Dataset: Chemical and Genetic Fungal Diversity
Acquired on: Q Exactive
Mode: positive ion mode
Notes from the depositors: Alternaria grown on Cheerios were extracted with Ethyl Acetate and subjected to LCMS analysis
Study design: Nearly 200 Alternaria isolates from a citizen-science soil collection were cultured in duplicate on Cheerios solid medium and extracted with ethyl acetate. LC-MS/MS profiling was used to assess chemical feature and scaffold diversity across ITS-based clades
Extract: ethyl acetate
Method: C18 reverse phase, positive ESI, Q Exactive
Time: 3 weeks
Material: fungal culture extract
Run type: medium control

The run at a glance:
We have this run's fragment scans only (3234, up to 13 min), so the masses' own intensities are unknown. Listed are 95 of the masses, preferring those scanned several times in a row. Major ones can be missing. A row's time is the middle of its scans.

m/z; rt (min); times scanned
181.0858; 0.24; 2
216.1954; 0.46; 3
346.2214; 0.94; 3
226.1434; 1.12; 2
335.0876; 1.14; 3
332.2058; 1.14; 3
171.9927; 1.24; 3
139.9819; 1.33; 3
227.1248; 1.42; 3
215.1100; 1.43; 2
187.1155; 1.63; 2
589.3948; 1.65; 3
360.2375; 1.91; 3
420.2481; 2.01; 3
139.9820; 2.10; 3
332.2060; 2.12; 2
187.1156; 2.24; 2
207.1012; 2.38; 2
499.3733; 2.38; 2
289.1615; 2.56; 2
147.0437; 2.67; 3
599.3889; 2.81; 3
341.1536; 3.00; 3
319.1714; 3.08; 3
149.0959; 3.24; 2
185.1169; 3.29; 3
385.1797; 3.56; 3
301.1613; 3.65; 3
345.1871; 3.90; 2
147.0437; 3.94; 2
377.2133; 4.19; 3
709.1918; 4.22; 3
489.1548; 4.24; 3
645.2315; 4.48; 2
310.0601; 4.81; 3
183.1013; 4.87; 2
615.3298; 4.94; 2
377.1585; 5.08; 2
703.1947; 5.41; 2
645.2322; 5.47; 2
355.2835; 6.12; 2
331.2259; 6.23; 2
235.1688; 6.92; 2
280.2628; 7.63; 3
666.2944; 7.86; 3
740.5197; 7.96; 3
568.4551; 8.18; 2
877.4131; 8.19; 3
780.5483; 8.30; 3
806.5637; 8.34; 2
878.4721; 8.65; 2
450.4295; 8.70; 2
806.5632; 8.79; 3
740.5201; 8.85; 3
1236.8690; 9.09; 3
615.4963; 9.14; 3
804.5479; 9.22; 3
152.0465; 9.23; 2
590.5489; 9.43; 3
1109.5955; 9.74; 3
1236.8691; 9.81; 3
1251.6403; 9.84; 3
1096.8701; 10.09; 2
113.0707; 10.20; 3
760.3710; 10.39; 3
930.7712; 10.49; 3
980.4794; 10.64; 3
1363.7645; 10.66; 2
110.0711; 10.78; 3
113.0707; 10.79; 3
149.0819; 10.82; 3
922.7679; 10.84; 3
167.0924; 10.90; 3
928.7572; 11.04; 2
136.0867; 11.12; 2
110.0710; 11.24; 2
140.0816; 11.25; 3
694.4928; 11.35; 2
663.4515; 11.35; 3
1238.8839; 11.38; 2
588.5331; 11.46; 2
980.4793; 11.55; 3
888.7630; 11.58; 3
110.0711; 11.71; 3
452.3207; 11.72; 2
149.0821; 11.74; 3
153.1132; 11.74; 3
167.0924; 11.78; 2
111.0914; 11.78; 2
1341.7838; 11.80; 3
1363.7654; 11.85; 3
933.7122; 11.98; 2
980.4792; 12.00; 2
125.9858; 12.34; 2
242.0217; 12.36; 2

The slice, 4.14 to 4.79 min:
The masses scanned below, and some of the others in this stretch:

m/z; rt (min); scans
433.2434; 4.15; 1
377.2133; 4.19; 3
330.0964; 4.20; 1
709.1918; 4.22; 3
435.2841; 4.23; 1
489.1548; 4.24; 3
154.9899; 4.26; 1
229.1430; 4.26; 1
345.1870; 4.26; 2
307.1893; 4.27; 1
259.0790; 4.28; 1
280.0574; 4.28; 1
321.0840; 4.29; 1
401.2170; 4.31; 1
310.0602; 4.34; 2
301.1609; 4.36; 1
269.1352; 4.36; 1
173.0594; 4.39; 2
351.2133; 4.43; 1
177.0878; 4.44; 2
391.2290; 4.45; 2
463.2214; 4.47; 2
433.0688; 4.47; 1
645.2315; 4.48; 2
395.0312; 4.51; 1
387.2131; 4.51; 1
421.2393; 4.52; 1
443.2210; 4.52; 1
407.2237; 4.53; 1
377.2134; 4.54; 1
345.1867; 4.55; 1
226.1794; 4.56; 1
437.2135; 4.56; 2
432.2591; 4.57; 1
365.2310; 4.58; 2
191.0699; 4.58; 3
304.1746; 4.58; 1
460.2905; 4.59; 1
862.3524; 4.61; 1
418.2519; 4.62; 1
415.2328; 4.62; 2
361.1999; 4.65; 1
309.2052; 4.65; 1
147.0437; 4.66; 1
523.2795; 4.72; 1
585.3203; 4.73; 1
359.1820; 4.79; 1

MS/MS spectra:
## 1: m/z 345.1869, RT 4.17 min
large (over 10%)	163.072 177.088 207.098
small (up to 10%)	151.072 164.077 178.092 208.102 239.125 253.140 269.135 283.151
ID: Best ion formula, uncertain: C13H25N6O5+. This ion alone may not settle the call.
Fragment ions:
- 163.072: C6H7N6+
- 177.088: C7H9N6+
- 239.125: C9H15N6O2+
- 269.135: C10H17N6O3+ (loss of C3H8O2)

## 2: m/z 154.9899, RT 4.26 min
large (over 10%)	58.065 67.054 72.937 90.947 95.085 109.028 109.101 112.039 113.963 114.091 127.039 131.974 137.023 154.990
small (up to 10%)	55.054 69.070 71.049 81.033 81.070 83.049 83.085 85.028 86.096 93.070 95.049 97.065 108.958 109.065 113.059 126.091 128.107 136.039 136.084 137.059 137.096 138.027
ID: Reads as iron adduct ion (FeC4H7N2O+). This scan alone may not settle the call.

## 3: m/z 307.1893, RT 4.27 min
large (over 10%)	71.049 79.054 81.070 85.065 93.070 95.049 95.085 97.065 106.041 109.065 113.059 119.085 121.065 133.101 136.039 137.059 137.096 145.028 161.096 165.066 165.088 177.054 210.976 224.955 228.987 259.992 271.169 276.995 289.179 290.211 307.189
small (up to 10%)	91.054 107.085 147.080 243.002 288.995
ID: Best ion formula, uncertain: C18H27O4+.
Fragment ions:
- 71.049: C4H7O+
- 79.054: C6H7+
- 81.070: C6H9+
- 85.065: C5H9O+
- 91.054: C7H7+
- 93.070: C7H9+
- 95.049: C6H7O+
- 95.085: C7H11+
- 97.065: C6H9O+
- 106.041: C7H6O+•
- 107.085: C8H11+
- 109.065: C7H9O+
- 113.059: C6H9O2+
- 119.085: C9H11+
- 121.065: C8H9O+
- 133.101: C10H13+
- 137.059: C8H9O2+
- 137.096: C9H13O+
- 145.028: C9H5O2+
- 147.080: C10H11O+
- 161.096: C11H13O+
- 177.054: C10H9O3+
- 271.169: C18H23O2+ (loss of 2 H2O)
- 289.179: C18H25O3+ (loss of H2O)
- 307.189: C18H27O4+ (precursor)

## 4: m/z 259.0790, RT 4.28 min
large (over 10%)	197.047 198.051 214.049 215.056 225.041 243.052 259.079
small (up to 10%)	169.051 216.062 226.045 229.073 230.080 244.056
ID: Best ion formula, uncertain: C14H12NO4+. What was isolated is the M+1 isotope of that ion.

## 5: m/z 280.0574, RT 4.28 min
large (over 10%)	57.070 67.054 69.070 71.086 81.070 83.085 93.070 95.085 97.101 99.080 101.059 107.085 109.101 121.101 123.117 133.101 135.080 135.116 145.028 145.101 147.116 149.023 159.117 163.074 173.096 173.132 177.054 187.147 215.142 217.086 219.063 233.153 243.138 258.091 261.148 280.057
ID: The ion is C14H11NNaO4+. This ion alone may not settle the call.

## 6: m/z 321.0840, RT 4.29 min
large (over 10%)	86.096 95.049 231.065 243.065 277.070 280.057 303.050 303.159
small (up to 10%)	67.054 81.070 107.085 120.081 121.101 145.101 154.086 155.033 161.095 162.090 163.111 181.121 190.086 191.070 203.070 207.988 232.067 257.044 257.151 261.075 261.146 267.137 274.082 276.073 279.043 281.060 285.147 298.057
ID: Small ions: 155.033 C7H7O4+, 154.086 C8H12NO2+, 95.049 C6H7O+, 86.096 C5H12N+, 81.070 C6H9+.

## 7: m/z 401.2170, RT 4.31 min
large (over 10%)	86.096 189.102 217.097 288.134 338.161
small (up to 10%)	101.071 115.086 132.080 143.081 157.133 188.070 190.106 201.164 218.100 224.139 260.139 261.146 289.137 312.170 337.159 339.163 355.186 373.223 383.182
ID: Tentatively CC(C)CC1NC(=O)C(C)NC(=O)CNC(=O)C(=Cc2ccccc2)N(C)C1=O or a related isomer (C21H28N4O4, [M+H]+). Likely class: Carboxylic acids and derivatives.
Structure candidates for C21H28N4O4 [M+H]+, most likely first:
- 0.22 CC(C)CC1NC(=O)C(C)NC(=O)CNC(=O)C(=Cc2ccccc2)N(C)C1=O
- 0.03 CCC(C)C1NC(=O)C(C)NC(=O)CNC(=O)C(=Cc2ccccc2)N(C)C1=O (in silico)
- 0.75 something else
Fragment ions:
- 86.096: C5H12N+
- 132.080: C9H10N+
- 157.133: C8H17N2O+
- 189.102: C11H13N2O+
- 217.097: C12H13N2O2+
- 224.139: C11H18N3O2+
- 288.134: C15H18N3O3+
- 338.161: C20H22N2O3+•

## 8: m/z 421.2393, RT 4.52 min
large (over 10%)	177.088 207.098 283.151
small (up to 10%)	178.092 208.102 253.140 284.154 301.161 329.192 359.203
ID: [M+H]+ of C16H32N6O7, probably COCOCN(COC)c1nc(N(COC)COC)nc(N(COC)COC)n1. Likely class: Organonitrogen compounds.
Structure candidates for C16H32N6O7 [M+H]+, most likely first:
- 0.76 COCOCN(COC)c1nc(N(COC)COC)nc(N(COC)COC)n1
- 0.24 something else
Fragment ions:
- 177.088: C7H9N6+
- 207.098: C8H11N6O+
- 301.161: C11H21N6O4+
- 329.192: C13H25N6O4+ (loss of C3H8O3)

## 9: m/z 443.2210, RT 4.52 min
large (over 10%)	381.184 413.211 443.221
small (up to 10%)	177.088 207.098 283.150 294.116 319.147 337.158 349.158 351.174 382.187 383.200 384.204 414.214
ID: Comes out with scan 8, and together they fit one molecule, C16H32N6O7, as [M+H]+ there and [M+Na]+ here. Tentatively COCOCN(COC)c1nc(N(COC)COC)nc(N(COC)COC)n1 or a related isomer (C16H32N6O7, [M+Na]+). Likely class: Organonitrogen compounds.
Structure candidates for C16H32N6O7 [M+Na]+, most likely first:
- 0.27 COCOCN(COC)c1nc(N(COC)COC)nc(N(COC)COC)n1
- 0.12 COCN(COC)c1nc(N(COC)COC)nc(N(COC)COCCO)n1 (in silico)
- 0.61 something else
Fragment ions:
- 294.116: C10H17N5NaO4+
- 337.158: C12H22N6NaO4+
- 351.174: C13H24N6NaO4+ (loss of C3H8O3)
- 381.184: C14H26N6NaO5+ (loss of C2H6O2)
- 383.200: C14H28N6NaO5+ (loss of C2H4O2)
- 413.211: C15H30N6NaO6+ (loss of CH2O)
- 443.221: C16H32N6NaO7+ (precursor)

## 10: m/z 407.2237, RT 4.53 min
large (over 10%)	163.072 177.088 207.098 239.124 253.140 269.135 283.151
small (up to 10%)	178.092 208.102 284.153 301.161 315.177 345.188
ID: C15H31N6O7+; most likely C15H30N6O7 as [M+H]+. No structure assigned.
Structure candidates for C15H30N6O7 [M+H]+, most likely first:
- 0.49 COCOCN(COC)c1nc(N(CO)COC)nc(N(COC)COC)n1
- 0.51 something else
Fragment ions:
- 163.072: C6H7N6+
- 177.088: C7H9N6+
- 207.098: C8H11N6O+
- 301.161: C11H21N6O4+

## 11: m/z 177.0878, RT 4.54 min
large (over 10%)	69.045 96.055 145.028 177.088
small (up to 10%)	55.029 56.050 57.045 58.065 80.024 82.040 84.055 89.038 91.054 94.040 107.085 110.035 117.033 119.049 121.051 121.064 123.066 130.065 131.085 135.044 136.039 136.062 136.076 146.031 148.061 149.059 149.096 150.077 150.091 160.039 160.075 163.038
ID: Best ion formula, uncertain: C7H9N6+.

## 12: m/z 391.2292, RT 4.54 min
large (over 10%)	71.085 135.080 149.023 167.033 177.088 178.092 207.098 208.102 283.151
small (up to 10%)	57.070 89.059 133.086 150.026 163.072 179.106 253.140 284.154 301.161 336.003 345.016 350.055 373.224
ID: [M+H]+ of C15H30N6O6, probably Hexa(methoxymethyl)melamine, COCN(COC)c1nc(N(COC)COC)nc(N(COC)COC)n1. Likely class: Organonitrogen compounds.
Structure candidates for C15H30N6O6 [M+H]+, most likely first:
- 0.75 Hexa(methoxymethyl)melamine, COCN(COC)c1nc(N(COC)COC)nc(N(COC)COC)n1
- 0.25 something else
Fragment ions:
- 57.070: C4H9+
- 71.085: C5H11+
- 89.059: C4H9O2+
- 133.086: C6H13O3+
- 135.080: C9H11O+
- 149.023: C8H5O3+
- 167.033: C8H7O4+
- 177.088: C7H9N6+
- 179.106: C11H15O2+
- 207.098: C8H11N6O+

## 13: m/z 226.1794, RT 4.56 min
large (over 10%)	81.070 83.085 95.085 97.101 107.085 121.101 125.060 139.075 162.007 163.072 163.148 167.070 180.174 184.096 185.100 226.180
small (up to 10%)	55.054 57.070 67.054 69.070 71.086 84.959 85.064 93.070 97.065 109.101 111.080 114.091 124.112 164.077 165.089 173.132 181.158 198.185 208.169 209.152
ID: The ion is C13H24NO2+.
Fragment ions:
- 55.054: C4H7+
- 57.070: C4H9+
- 67.054: C5H7+
- 69.070: C5H9+
- 71.086: C5H11+
- 81.070: C6H9+
- 83.085: C6H11+
- 85.064: C5H9O+
- 93.070: C7H9+
- 95.085: C7H11+
- 97.065: C6H9O+
- 97.101: C7H13+
- 107.085: C8H11+
- 109.101: C8H13+
- 111.080: C7H11O+
- 114.091: C6H12NO+
- 121.101: C9H13+
- 124.112: C8H14N+
- 125.060: C7H9O2+
- 139.075: C8H11O2+ (loss of C5H13N)
- 163.148: C12H19+ (loss of CH5NO2)
- 173.132: C13H17+ (loss of 2 H2O + NH3)
- 180.174: C12H22N+ (loss of CH2O2)
- 181.158: C12H21O+ (loss of CH3NO)
- 198.185: C12H24NO+ (loss of CO)
- 208.169: C13H22NO+ (loss of H2O)
- 209.152: C13H21O2+ (loss of NH3)
- 226.180: C13H24NO2+ (precursor)

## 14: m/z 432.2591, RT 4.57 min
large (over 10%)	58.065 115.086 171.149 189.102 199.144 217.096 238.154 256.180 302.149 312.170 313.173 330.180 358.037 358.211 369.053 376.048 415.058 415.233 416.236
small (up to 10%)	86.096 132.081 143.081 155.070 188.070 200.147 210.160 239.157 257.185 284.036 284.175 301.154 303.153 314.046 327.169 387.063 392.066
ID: Tentatively Tentoxin, CC(C)CC1NC(=O)C(C)N(C)C(=O)CNC(=O)C(=Cc2ccccc2)N(C)C1=O or a related isomer (C22H30N4O4, [M+NH4]+). Likely class: Carboxylic acids and derivatives.
Fragment ions:
- 58.065: C3H8N+
- 86.096: C5H12N+
- 115.086: C5H11N2O+
- 132.081: C9H10N+
- 143.081: C6H11N2O2+
- 155.070: C8H11O3+
- 171.149: C9H19N2O+
- 188.070: C11H10NO2+
- 189.102: C11H13N2O+
- 199.144: C10H19N2O2+
- 210.160: C11H20N3O+
- 217.096: C12H13N2O2+
- 238.154: C12H20N3O2+
- 256.180: C16H22N3+
- 284.175: C17H22N3O+
- 301.154: C17H21N2O3+
- 302.149: C16H20N3O3+
- 312.170: C18H22N3O2+
- 327.169: C19H23N2O3+
- 330.180: C18H24N3O3+
- 358.211: C20H28N3O3+ (loss of C2H6N2O)
- 415.233: C22H31N4O4+ (loss of NH3)

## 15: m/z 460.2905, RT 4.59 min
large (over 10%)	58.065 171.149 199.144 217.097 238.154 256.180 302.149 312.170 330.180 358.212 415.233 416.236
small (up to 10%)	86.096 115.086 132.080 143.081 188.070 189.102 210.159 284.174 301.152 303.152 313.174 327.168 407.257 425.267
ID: Formula candidates: C24H38N5O4+, score 0.28. Precursor loses C2H7N to 415.233. Small ions: 171.149 C9H19N2O+, 115.086 C5H11N2O+, 58.065 C3H8N+.

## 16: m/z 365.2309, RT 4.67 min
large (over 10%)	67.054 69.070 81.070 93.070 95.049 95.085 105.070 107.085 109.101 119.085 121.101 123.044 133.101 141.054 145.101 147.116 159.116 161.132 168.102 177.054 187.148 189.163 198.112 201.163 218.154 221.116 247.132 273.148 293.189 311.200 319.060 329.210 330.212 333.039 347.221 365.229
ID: C21H33O5+; most likely C21H32O5 as [M+H]+. No structure assigned. Likely class: Prenol lipids.
Fragment ions:
- 67.054: C5H7+
- 69.070: C5H9+
- 81.070: C6H9+
- 93.070: C7H9+
- 95.049: C6H7O+
- 95.085: C7H11+
- 105.070: C8H9+
- 107.085: C8H11+
- 109.101: C8H13+
- 119.085: C9H11+
- 121.101: C9H13+
- 123.044: C7H7O2+
- 133.101: C10H13+
- 141.054: C7H9O3+
- 145.101: C11H13+
- 147.116: C11H15+
- 159.116: C12H15+
- 161.132: C12H17+
- 177.054: C10H9O3+
- 187.148: C14H19+
- 189.163: C14H21+
- 201.163: C15H21+
- 221.116: C13H17O3+
- 247.132: C15H19O3+
- 293.189: C21H25O+
- 311.200: C21H27O2+ (loss of 3 H2O)
- 329.210: C21H29O3+ (loss of 2 H2O)
- 347.221: C21H31O4+ (loss of H2O)
- 365.229: C21H33O5+ (precursor)

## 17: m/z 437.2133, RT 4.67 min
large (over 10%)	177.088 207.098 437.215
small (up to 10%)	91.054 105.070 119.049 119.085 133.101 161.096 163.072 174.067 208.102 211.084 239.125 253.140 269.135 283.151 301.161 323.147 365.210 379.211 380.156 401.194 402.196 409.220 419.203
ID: Comes out with scan 14, and the two masses fit one molecule, C22H30N4O4, as [M+NH4]+ there and [M+Na]+ here. Going by this scan only: Best ion formula, uncertain: C21H34NaO8+.
Fragment ions:
- 91.054: C7H7+
- 105.070: C8H9+
- 119.049: C8H7O+
- 119.085: C9H11+
- 133.101: C10H13+
- 161.096: C11H13O+
- 163.072: C8H12NaO2+
- 177.088: C9H14NaO2+
- 207.098: C10H16NaO3+
- 239.125: C11H20NaO4+
- 253.140: C12H22NaO4+
- 269.135: C12H22NaO5+
- 283.151: C13H24NaO5+
- 301.161: C13H26NaO6+
- 323.147: C17H23O6+
- 379.211: C21H31O6+
- 419.203: C21H32NaO7+ (loss of H2O)
- 437.215: C21H34NaO8+ (precursor)

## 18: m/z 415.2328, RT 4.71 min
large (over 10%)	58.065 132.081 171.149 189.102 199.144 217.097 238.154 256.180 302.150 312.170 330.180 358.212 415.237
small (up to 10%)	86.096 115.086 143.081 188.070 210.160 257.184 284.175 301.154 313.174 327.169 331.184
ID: Comes out with scan 14, and together they fit one molecule, C22H30N4O4, as [M+NH4]+ there and [M+H]+ here. [M+H]+, C22H30N4O4, CC(C)CC1NC(=O)C(C)N(C)C(=O)CNC(=O)C(=Cc2ccccc2)N(C)C1=O, Tentoxin [level 2] A positional isomer or stereoisomer could give the same spectrum. (Organic acids and derivatives > Carboxylic acids and derivatives).
Fragment ions:
- 58.065: C3H8N+
- 86.096: C5H12N+
- 115.086: C5H11N2O+
- 132.081: C9H10N+
- 143.081: C6H11N2O2+
- 171.149: C9H19N2O+
- 188.070: C11H10NO2+
- 189.102: C11H13N2O+
- 199.144: C10H19N2O2+
- 210.160: C11H20N3O+
- 217.097: C12H13N2O2+
- 238.154: C12H20N3O2+
- 256.180: C16H22N3+
- 284.175: C17H22N3O+
- 301.154: C17H21N2O3+
- 302.150: C16H20N3O3+
- 312.170: C18H22N3O2+
- 327.169: C19H23N2O3+ (loss of C3H8N2O)
- 330.180: C18H24N3O3+ (loss of C4H7NO)
- 358.212: C20H28N3O3+ (loss of C2H3NO)
- 415.237: C22H31N4O4+ (precursor)

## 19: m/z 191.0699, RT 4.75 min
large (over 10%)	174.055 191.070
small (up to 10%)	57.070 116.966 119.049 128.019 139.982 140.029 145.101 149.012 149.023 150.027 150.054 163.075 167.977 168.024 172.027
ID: The ion is C11H11O3+. This scan alone may not settle the call.

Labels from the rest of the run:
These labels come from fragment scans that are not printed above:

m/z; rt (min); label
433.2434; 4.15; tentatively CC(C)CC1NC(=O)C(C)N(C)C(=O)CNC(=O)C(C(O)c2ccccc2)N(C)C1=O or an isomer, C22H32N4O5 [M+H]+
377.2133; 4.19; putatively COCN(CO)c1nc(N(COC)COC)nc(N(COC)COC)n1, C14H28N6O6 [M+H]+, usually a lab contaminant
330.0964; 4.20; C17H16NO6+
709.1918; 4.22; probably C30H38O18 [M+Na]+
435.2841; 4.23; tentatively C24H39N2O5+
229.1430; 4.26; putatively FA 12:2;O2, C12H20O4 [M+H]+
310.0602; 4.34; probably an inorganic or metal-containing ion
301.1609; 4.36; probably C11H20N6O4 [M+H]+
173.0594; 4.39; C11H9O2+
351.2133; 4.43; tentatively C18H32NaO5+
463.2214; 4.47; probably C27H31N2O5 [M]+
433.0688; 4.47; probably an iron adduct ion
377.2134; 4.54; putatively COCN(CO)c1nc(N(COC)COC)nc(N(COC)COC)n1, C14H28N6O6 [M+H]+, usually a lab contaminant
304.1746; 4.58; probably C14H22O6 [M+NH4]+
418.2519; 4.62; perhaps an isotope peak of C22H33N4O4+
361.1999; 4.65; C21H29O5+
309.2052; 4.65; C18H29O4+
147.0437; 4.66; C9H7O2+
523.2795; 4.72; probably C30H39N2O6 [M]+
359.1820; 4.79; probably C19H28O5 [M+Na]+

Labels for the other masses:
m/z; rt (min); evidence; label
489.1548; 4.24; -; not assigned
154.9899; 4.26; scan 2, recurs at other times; probably an iron adduct ion (perhaps background, or a peak's tail)
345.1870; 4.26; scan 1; tentatively C13H25N6O5+
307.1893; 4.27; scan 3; tentatively C18H27O4+
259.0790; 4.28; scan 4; perhaps an isotope peak of C14H12NO4+
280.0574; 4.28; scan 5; probably C14H11NNaO4+
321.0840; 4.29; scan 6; not assigned
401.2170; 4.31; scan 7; tentatively CC(C)CC1NC(=O)C(C)NC(=O)CNC(=O)C(=Cc2ccccc2)N(C)C1=O or an isomer, C21H28N4O4 [M+H]+
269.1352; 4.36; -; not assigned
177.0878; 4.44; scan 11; tentatively C7H9N6+
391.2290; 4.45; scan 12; likely Hexa(methoxymethyl)melamine, C15H30N6O6 [M+H]+, usually a lab contaminant
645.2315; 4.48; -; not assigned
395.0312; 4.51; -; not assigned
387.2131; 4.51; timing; probably [M+Na]+ of the molecule that gives 365.2310 (C21H32O5)
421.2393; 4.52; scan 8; likely COCOCN(COC)c1nc(N(COC)COC)nc(N(COC)COC)n1, C16H32N6O7 [M+H]+, usually a lab contaminant
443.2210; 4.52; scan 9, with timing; probably [M+Na]+ of the molecule that gives 421.2393 (likely COCOCN(COC)c1nc(N(COC)COC)nc(N(COC)COC)n1), usually a lab contaminant
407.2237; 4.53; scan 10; probably C15H30N6O7 [M+H]+
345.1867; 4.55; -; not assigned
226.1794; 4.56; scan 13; C13H24NO2+
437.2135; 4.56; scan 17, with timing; tentatively C21H34NaO8+, though it may just be [M+Na]+ of the molecule that gives 415.2328 (putatively Tentoxin or an isomer)
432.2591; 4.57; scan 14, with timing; probably [M+NH4]+ of the molecule that gives 415.2328 (putatively Tentoxin or an isomer)
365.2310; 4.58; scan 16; probably C21H32O5 [M+H]+
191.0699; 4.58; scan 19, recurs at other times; probably C11H11O3+ (perhaps background, or a peak's tail)
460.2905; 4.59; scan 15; not assigned
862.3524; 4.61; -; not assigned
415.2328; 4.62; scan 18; putatively Tentoxin or an isomer, C22H30N4O4 [M+H]+
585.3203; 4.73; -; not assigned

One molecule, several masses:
- At 4.52 min, 2 masses probably come from one molecule, likely COCOCN(COC)c1nc(N(COC)COC)nc(N(COC)COC)n1 (C16H32N6O7), usually a lab contaminant: 421.2393 [M+H]+ and 443.2210 [M+Na]+.
- At 4.58 min, 2 masses probably come from one molecule, C21H32O5: 365.2310 [M+H]+ and 387.2131 [M+Na]+.
- At 4.62 min, 2 masses probably come from one molecule, putatively Tentoxin or an isomer (C22H30N4O4): 415.2328 [M+H]+ and 432.2591 [M+NH4]+.